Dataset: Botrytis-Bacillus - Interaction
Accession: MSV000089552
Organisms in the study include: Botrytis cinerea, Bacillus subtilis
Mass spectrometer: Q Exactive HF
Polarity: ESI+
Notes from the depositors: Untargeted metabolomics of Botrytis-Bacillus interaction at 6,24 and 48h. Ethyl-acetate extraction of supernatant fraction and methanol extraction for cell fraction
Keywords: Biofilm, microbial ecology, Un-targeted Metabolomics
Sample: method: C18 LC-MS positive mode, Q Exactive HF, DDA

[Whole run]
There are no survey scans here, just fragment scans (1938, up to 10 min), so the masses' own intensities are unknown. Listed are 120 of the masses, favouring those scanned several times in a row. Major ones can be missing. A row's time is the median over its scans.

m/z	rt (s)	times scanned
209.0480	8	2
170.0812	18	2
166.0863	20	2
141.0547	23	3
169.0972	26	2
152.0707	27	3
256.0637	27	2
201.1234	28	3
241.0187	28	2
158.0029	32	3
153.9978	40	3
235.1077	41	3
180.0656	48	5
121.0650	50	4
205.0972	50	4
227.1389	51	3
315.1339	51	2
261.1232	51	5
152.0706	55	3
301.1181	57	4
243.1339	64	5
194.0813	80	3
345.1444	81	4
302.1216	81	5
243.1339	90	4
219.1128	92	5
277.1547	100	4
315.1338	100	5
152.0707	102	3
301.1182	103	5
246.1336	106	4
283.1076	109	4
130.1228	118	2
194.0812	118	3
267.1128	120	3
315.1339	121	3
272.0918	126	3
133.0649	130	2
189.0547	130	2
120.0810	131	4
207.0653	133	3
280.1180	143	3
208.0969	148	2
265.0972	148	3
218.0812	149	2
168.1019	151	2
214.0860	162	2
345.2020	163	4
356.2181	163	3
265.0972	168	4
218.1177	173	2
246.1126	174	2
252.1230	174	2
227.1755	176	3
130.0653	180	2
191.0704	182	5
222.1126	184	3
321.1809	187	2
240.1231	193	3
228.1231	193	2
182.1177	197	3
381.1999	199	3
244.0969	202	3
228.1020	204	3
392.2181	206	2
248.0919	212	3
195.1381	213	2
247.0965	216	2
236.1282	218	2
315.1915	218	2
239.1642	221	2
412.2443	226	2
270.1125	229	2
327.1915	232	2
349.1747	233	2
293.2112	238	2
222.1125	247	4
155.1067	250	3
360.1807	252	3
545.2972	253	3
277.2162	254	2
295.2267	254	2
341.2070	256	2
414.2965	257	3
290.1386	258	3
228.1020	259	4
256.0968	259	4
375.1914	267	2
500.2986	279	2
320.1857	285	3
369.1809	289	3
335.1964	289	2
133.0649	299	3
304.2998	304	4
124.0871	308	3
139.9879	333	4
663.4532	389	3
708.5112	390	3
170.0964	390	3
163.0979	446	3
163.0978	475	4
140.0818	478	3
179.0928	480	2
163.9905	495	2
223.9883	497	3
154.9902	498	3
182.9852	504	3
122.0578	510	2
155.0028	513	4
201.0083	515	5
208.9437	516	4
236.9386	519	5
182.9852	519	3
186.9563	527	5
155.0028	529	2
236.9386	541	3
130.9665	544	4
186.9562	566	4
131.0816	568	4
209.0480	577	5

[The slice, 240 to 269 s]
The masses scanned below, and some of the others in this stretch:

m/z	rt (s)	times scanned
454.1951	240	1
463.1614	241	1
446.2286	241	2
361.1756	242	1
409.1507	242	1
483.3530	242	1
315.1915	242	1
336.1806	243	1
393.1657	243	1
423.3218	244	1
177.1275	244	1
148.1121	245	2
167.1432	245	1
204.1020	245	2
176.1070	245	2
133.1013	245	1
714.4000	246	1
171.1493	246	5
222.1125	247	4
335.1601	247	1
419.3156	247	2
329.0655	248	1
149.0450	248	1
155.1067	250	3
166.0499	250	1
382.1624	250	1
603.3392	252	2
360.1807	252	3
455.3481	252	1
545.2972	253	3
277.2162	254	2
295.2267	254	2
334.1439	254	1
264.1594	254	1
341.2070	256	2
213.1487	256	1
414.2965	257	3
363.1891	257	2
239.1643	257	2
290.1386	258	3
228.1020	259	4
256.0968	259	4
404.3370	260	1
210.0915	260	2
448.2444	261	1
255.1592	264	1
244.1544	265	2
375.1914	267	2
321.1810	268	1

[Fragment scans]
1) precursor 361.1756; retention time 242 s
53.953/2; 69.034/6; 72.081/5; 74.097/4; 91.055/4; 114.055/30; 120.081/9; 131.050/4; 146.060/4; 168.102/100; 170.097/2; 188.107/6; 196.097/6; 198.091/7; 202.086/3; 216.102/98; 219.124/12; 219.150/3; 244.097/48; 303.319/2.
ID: Candidate ion formulas, none certain: C19H25N2O5+, score 0.69. Top candidate: [M+H]+ of C19H24N2O5. Assuming C19H25N2O5+: fragments: 244.097 C14H14NO3+, 219.124 C10H19O5+, 216.102 C13H14NO2+, 198.091 C13H12NO+, 196.097 C10H14NO3+, 188.107 C12H14NO+, 168.102 C9H14NO2+, 146.060 C9H8NO+, 120.081 C8H10N+, 114.055 C5H8NO2+, 91.055 C7H7+, 72.081 C4H10N+, 69.034 C4H5O+. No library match.

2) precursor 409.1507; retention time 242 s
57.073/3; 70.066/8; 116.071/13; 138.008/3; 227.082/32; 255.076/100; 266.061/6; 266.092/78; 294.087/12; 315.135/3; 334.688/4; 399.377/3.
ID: Candidate ion formulas, none certain: C21H21N4O5+, score 0.72. Top candidate: [M+H]+ of C21H20N4O5. Assuming C21H21N4O5+: assigned ions: 266.092 C15H12N3O2+, 255.076 C14H11N2O3+, 227.082 C13H11N2O2+, 116.071 C5H10NO2+, 70.066 C4H8N+. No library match.

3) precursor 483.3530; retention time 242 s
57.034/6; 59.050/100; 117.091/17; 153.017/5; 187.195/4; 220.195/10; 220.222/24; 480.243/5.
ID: Likely PPG (8), CC(O)COC(C)COC(C)COC(C)COC(C)COC(C)COC(C)COC(C)CO (C24H50O9, [M+H]+). Class: Organooxygen compounds.
Ranked candidates for C24H50O9 [M+H]+: PPG (8), CC(O)COC(C)COC(C)COC(C)COC(C)COC(C)COC(C)COC(C)CO: 0.84; none of these: 0.16
Fragment ions: 57.034 C3H5O+; 59.050 C3H7O+; 117.091 C6H13O2+

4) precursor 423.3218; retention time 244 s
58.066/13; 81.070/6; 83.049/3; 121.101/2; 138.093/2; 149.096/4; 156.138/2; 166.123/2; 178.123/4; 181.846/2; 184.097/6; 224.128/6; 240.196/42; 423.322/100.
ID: Ion C24H43N2O4+, likely [M+H]+ of C24H42N2O4; structure open. Class: Carboxylic acids and derivatives.
Ranked candidates for C24H42N2O4 [M+H]+: CC1(C)CC2(CC(C)(C)N1)OC1(CCCCCCCCCCC1)N(CC(=O)O)C2=O (in silico): 0.15; none of these: 0.85
Fragment ions: 58.066 C3H8N+; 81.070 C6H9+; 83.049 C5H7O+; 121.101 C9H13+; 149.096 C10H13O+; 156.138 C9H18NO+; 166.123 C10H16NO+; 178.123 C11H16NO+; 184.097 C9H14NO3+; 224.128 C12H18NO3+; 240.196 C14H26NO2+; 423.322 precursor

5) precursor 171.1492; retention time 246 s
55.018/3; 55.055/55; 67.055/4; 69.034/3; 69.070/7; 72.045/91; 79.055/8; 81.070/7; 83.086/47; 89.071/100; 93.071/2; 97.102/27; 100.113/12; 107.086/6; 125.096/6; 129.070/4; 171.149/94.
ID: Ion C9H19N2O+, likely [M+H]+ of C9H18N2O; structure open.
Ranked candidates for C9H18N2O [M+H]+: 3-Cyclohexyl-1,1-dimethylurea, CN(C)C(=O)NC1CCCCC1: 0.48; none of these: 0.52
Fragment ions: 55.055 C4H7+; 67.055 C5H7+; 69.070 C5H9+; 72.045 C3H6NO+ loss of C6H13N; 79.055 C6H7+; 81.070 C6H9+ loss of C3H10N2O; 83.086 C6H11+ loss of C3H8N2O; 89.071 C3H9N2O+ loss of C6H10; 97.102 C7H13+ loss of C2H6N2O; 100.113 C6H14N+ loss of C3H5NO; 107.086 C8H11+; 125.096 C8H13O+ loss of CH6N2; 171.149 precursor

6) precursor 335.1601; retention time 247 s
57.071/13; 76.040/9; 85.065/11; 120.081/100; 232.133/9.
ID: Ion C17H23N2O5+, likely [M+H]+ of C17H22N2O5; structure open. Class: Carboxylic acids and derivatives.
Fragment ions: 57.071 C4H9+; 76.040 C2H6NO2+; 85.065 C5H9O+; 120.081 C8H10N+; 232.133 C14H18NO2+

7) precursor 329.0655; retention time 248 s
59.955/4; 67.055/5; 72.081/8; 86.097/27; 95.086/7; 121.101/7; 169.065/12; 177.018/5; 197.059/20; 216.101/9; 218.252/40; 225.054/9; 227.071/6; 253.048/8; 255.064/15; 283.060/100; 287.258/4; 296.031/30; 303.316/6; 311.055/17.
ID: Mass differences fit H2O to 311.055, CH2O2 to 283.060, C2H2O3 to 255.064. Small ions: 95.086 C7H11+, 86.097 C5H12N+, 72.081 C4H10N+, 67.055 C5H7+. No formula scored well. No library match.

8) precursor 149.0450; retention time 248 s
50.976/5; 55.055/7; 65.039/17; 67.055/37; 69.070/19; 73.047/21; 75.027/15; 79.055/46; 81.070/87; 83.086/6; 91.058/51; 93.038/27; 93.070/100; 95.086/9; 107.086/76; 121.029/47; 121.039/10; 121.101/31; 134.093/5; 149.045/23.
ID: Small ions: 79.055 C6H7+. No formula scored well. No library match.

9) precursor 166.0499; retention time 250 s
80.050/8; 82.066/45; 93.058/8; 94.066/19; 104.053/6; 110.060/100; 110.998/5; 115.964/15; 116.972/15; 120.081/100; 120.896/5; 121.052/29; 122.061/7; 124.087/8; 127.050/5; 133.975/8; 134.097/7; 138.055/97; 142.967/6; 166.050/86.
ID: The ion is C8H8NO3+.
Fragment ions: 80.050 C5H6N+ loss of C3H2O3; 82.066 C5H8N+ loss of C3O3; 94.066 C6H8N+ loss of C2O3; 110.060 C6H8NO+ loss of C2O2; 121.052 C7H7NO+•; 122.061 C7H8NO+ loss of CO2; 138.055 C7H8NO2+ loss of CO; 166.050 precursor

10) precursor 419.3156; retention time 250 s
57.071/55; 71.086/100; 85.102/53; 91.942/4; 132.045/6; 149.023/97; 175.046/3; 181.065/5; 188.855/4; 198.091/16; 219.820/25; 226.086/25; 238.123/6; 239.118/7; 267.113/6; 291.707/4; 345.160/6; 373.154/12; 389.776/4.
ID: Ion C26H43O4+, likely [M+H]+ of C26H42O4; structure open. Class: Benzene and substituted derivatives. This scan alone may not settle the call.
Fragment ions: 57.071 C4H9+; 71.086 C5H11+; 85.102 C6H13+; 149.023 C8H5O3+; 181.065 C13H9O+

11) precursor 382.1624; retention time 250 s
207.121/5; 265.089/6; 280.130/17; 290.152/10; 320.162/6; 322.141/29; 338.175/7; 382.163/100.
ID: Ion formula probably C20H25NNaO5+.
Fragment ions: 280.130 C15H20O5+•; 290.152 C18H21NNaO+ loss of C2H4O4; 320.162 C18H24O5+•; 322.141 C18H21NNaO3+ loss of C2H4O2; 382.163 precursor

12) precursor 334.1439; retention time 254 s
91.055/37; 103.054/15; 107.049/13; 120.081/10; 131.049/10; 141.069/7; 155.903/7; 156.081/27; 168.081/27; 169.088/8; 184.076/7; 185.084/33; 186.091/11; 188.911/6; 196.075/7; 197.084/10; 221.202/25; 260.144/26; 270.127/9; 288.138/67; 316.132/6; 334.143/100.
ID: Ion C21H20NO3+, likely [M+H]+ of C21H19NO3; structure open.
Fragment ions: 91.055 C7H7+; 103.054 C8H7+; 107.049 C7H7O+; 120.081 C8H10N+; 131.049 C9H7O+; 141.069 C11H9+; 156.081 C11H10N+; 168.081 C12H10N+; 169.088 C12H11N+•; 184.076 C12H10NO+; 185.084 C12H11NO+•; 186.091 C12H12NO+; 197.084 C13H11NO+•; 260.144 C19H18N+ loss of C2H2O3; 334.143 precursor

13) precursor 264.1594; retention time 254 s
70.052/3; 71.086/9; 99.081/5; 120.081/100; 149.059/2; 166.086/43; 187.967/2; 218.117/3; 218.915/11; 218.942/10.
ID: Ion C15H22NO3+, likely [M+H]+ of C15H21NO3; structure open. Class: Carboxylic acids and derivatives.
Ranked candidates for C15H21NO3 [M+H]+: Phe-C6:0, CCCCCC(=O)NC(Cc1ccccc1)C(=O)O: 0.10; 2-(4-methylpentanoylamino)-3-phenylpropanoic acid, CC(C)CCC(=O)NC(Cc1ccccc1)C(=O)O: 0.07; none of these: 0.83
Fragment ions: 71.086 C5H11+; 99.081 C6H11O+; 120.081 C8H10N+; 166.086 C9H12NO2+ loss of C6H10O

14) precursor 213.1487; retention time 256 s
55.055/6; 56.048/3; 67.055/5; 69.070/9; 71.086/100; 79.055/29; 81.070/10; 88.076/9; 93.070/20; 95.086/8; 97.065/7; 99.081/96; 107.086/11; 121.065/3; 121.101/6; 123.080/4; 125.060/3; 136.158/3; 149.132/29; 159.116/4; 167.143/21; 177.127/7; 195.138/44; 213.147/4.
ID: Ion C12H21O3+, likely [M+H]+ of C12H20O3; structure open.
Fragment ions: 55.055 C4H7+; 67.055 C5H7+; 69.070 C5H9+; 71.086 C5H11+; 79.055 C6H7+; 81.070 C6H9+; 93.070 C7H9+; 95.086 C7H11+; 97.065 C6H9O+; 99.081 C6H11O+; 107.086 C8H11+; 121.101 C9H13+ loss of C3H8O3; 123.080 C8H11O+ loss of C4H10O2; 149.132 C11H17+ loss of CH2O2 + H2O; 167.143 C11H19O+ loss of CH2O2; 177.127 C12H17O+ loss of 2 H2O; 195.138 C12H19O2+ loss of H2O; 213.147 precursor

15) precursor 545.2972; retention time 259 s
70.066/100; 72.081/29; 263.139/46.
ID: Ion formula probably C28H41N4O7+.
Fragment ions: 70.066 C4H8N+; 72.081 C4H10N+; 263.139 C14H19N2O3+

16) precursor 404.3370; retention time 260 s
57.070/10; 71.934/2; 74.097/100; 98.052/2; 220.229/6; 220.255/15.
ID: Ion formula probably C22H46NO5+.
Fragment ions: 57.070 C4H9+; 74.097 C4H12N+

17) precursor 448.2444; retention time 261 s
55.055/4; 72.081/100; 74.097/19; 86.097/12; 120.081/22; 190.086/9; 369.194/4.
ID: Ion C23H34N3O6+, likely [M+H]+ of C23H33N3O6; structure open. This scan alone may not settle the call.
Fragment ions: 55.055 C4H7+; 72.081 C4H10N+; 74.097 C4H12N+; 86.097 C5H12N+; 120.081 C8H10N+; 190.086 C11H12NO2+

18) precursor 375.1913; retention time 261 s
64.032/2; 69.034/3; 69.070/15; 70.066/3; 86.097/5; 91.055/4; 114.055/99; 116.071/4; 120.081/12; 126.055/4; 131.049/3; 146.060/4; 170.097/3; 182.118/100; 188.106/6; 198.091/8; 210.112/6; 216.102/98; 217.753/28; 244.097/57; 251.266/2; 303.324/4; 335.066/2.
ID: Ion C20H27N2O5+, likely [M+H]+ of C20H26N2O5; structure open. Class: Carboxylic acids and derivatives.
Fragment ions: 69.070 C5H9+; 86.097 C5H12N+; 114.055 C5H8NO2+; 120.081 C8H10N+; 146.060 C9H8NO+; 182.118 C10H16NO2+; 188.106 C12H14NO+; 210.112 C11H16NO3+; 216.102 C13H14NO2+; 244.097 C14H14NO3+

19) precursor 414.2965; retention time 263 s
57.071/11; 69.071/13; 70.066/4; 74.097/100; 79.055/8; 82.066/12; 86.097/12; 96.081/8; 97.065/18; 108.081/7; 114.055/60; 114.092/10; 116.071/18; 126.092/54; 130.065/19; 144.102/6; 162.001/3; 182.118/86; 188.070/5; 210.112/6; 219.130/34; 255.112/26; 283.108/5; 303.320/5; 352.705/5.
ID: Ion formula probably C21H40N3O5+. The call may need more than this one scan.
Fragment ions: 57.071 C4H9+; 69.071 C5H9+; 70.066 C4H8N+; 74.097 C4H12N+; 79.055 C6H7+; 82.066 C5H8N+; 86.097 C5H12N+; 96.081 C6H10N+; 97.065 C6H9O+; 108.081 C7H10N+; 114.055 C5H8NO2+; 114.092 C6H12NO+; 116.071 C5H10NO2+; 126.092 C7H12NO+; 130.065 C9H8N+; 144.102 C7H14NO2+; 182.118 C10H16NO2+; 188.070 C11H10NO2+; 210.112 C11H16NO3+

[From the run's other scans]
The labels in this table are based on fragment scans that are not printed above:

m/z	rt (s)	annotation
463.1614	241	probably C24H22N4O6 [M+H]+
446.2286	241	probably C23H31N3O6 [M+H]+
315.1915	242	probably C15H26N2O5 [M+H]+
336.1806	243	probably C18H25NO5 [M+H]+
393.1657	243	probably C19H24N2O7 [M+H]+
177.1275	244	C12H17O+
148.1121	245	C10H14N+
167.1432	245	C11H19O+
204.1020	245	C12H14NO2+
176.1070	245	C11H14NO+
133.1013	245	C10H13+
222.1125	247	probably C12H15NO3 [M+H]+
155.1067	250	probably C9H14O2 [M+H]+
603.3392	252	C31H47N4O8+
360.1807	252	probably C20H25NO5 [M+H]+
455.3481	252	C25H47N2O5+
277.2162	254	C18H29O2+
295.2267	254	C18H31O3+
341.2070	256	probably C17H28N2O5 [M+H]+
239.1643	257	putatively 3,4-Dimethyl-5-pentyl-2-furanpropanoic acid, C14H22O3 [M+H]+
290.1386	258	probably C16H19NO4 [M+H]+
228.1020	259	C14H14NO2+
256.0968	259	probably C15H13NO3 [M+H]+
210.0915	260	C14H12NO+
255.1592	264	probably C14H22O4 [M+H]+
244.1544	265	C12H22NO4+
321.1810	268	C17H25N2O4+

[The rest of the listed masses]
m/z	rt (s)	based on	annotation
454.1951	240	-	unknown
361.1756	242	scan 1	unknown
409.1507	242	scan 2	unknown
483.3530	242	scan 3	likely PPG (8), C24H50O9 [M+H]+, usually a lab contaminant
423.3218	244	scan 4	probably C24H42N2O4 [M+H]+
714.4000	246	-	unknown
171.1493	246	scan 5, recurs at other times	probably C9H18N2O [M+H]+ (perhaps background, or a peak's tail)
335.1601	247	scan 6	probably C17H22N2O5 [M+H]+
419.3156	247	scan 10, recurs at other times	probably C26H42O4 [M+H]+ (perhaps background, or a peak's tail)
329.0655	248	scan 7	unknown
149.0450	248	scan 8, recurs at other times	unknown (perhaps background, or a peak's tail)
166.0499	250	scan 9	C8H8NO3+
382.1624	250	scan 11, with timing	probably [M+Na]+ of the molecule that gives 360.1807 (C20H25NO5)
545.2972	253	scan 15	tentatively C28H41N4O7+
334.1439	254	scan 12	probably C21H19NO3 [M+H]+
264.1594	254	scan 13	probably C15H21NO3 [M+H]+
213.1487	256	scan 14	probably C12H20O3 [M+H]+
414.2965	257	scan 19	tentatively C21H40N3O5+
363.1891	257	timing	probably [M+Na]+ of the molecule that gives 341.2070 (C17H28N2O5)
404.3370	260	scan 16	tentatively C22H46NO5+
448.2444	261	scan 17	probably C23H33N3O6 [M+H]+
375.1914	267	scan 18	probably C20H26N2O5 [M+H]+

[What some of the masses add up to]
- At 252 s, 2 masses probably come from one molecule, C20H25NO5: 360.1807 [M+H]+ and 382.1624 [M+Na]+.
- At 256 s, 2 masses probably come from one molecule, C17H28N2O5: 341.2070 [M+H]+ and 363.1891 [M+Na]+.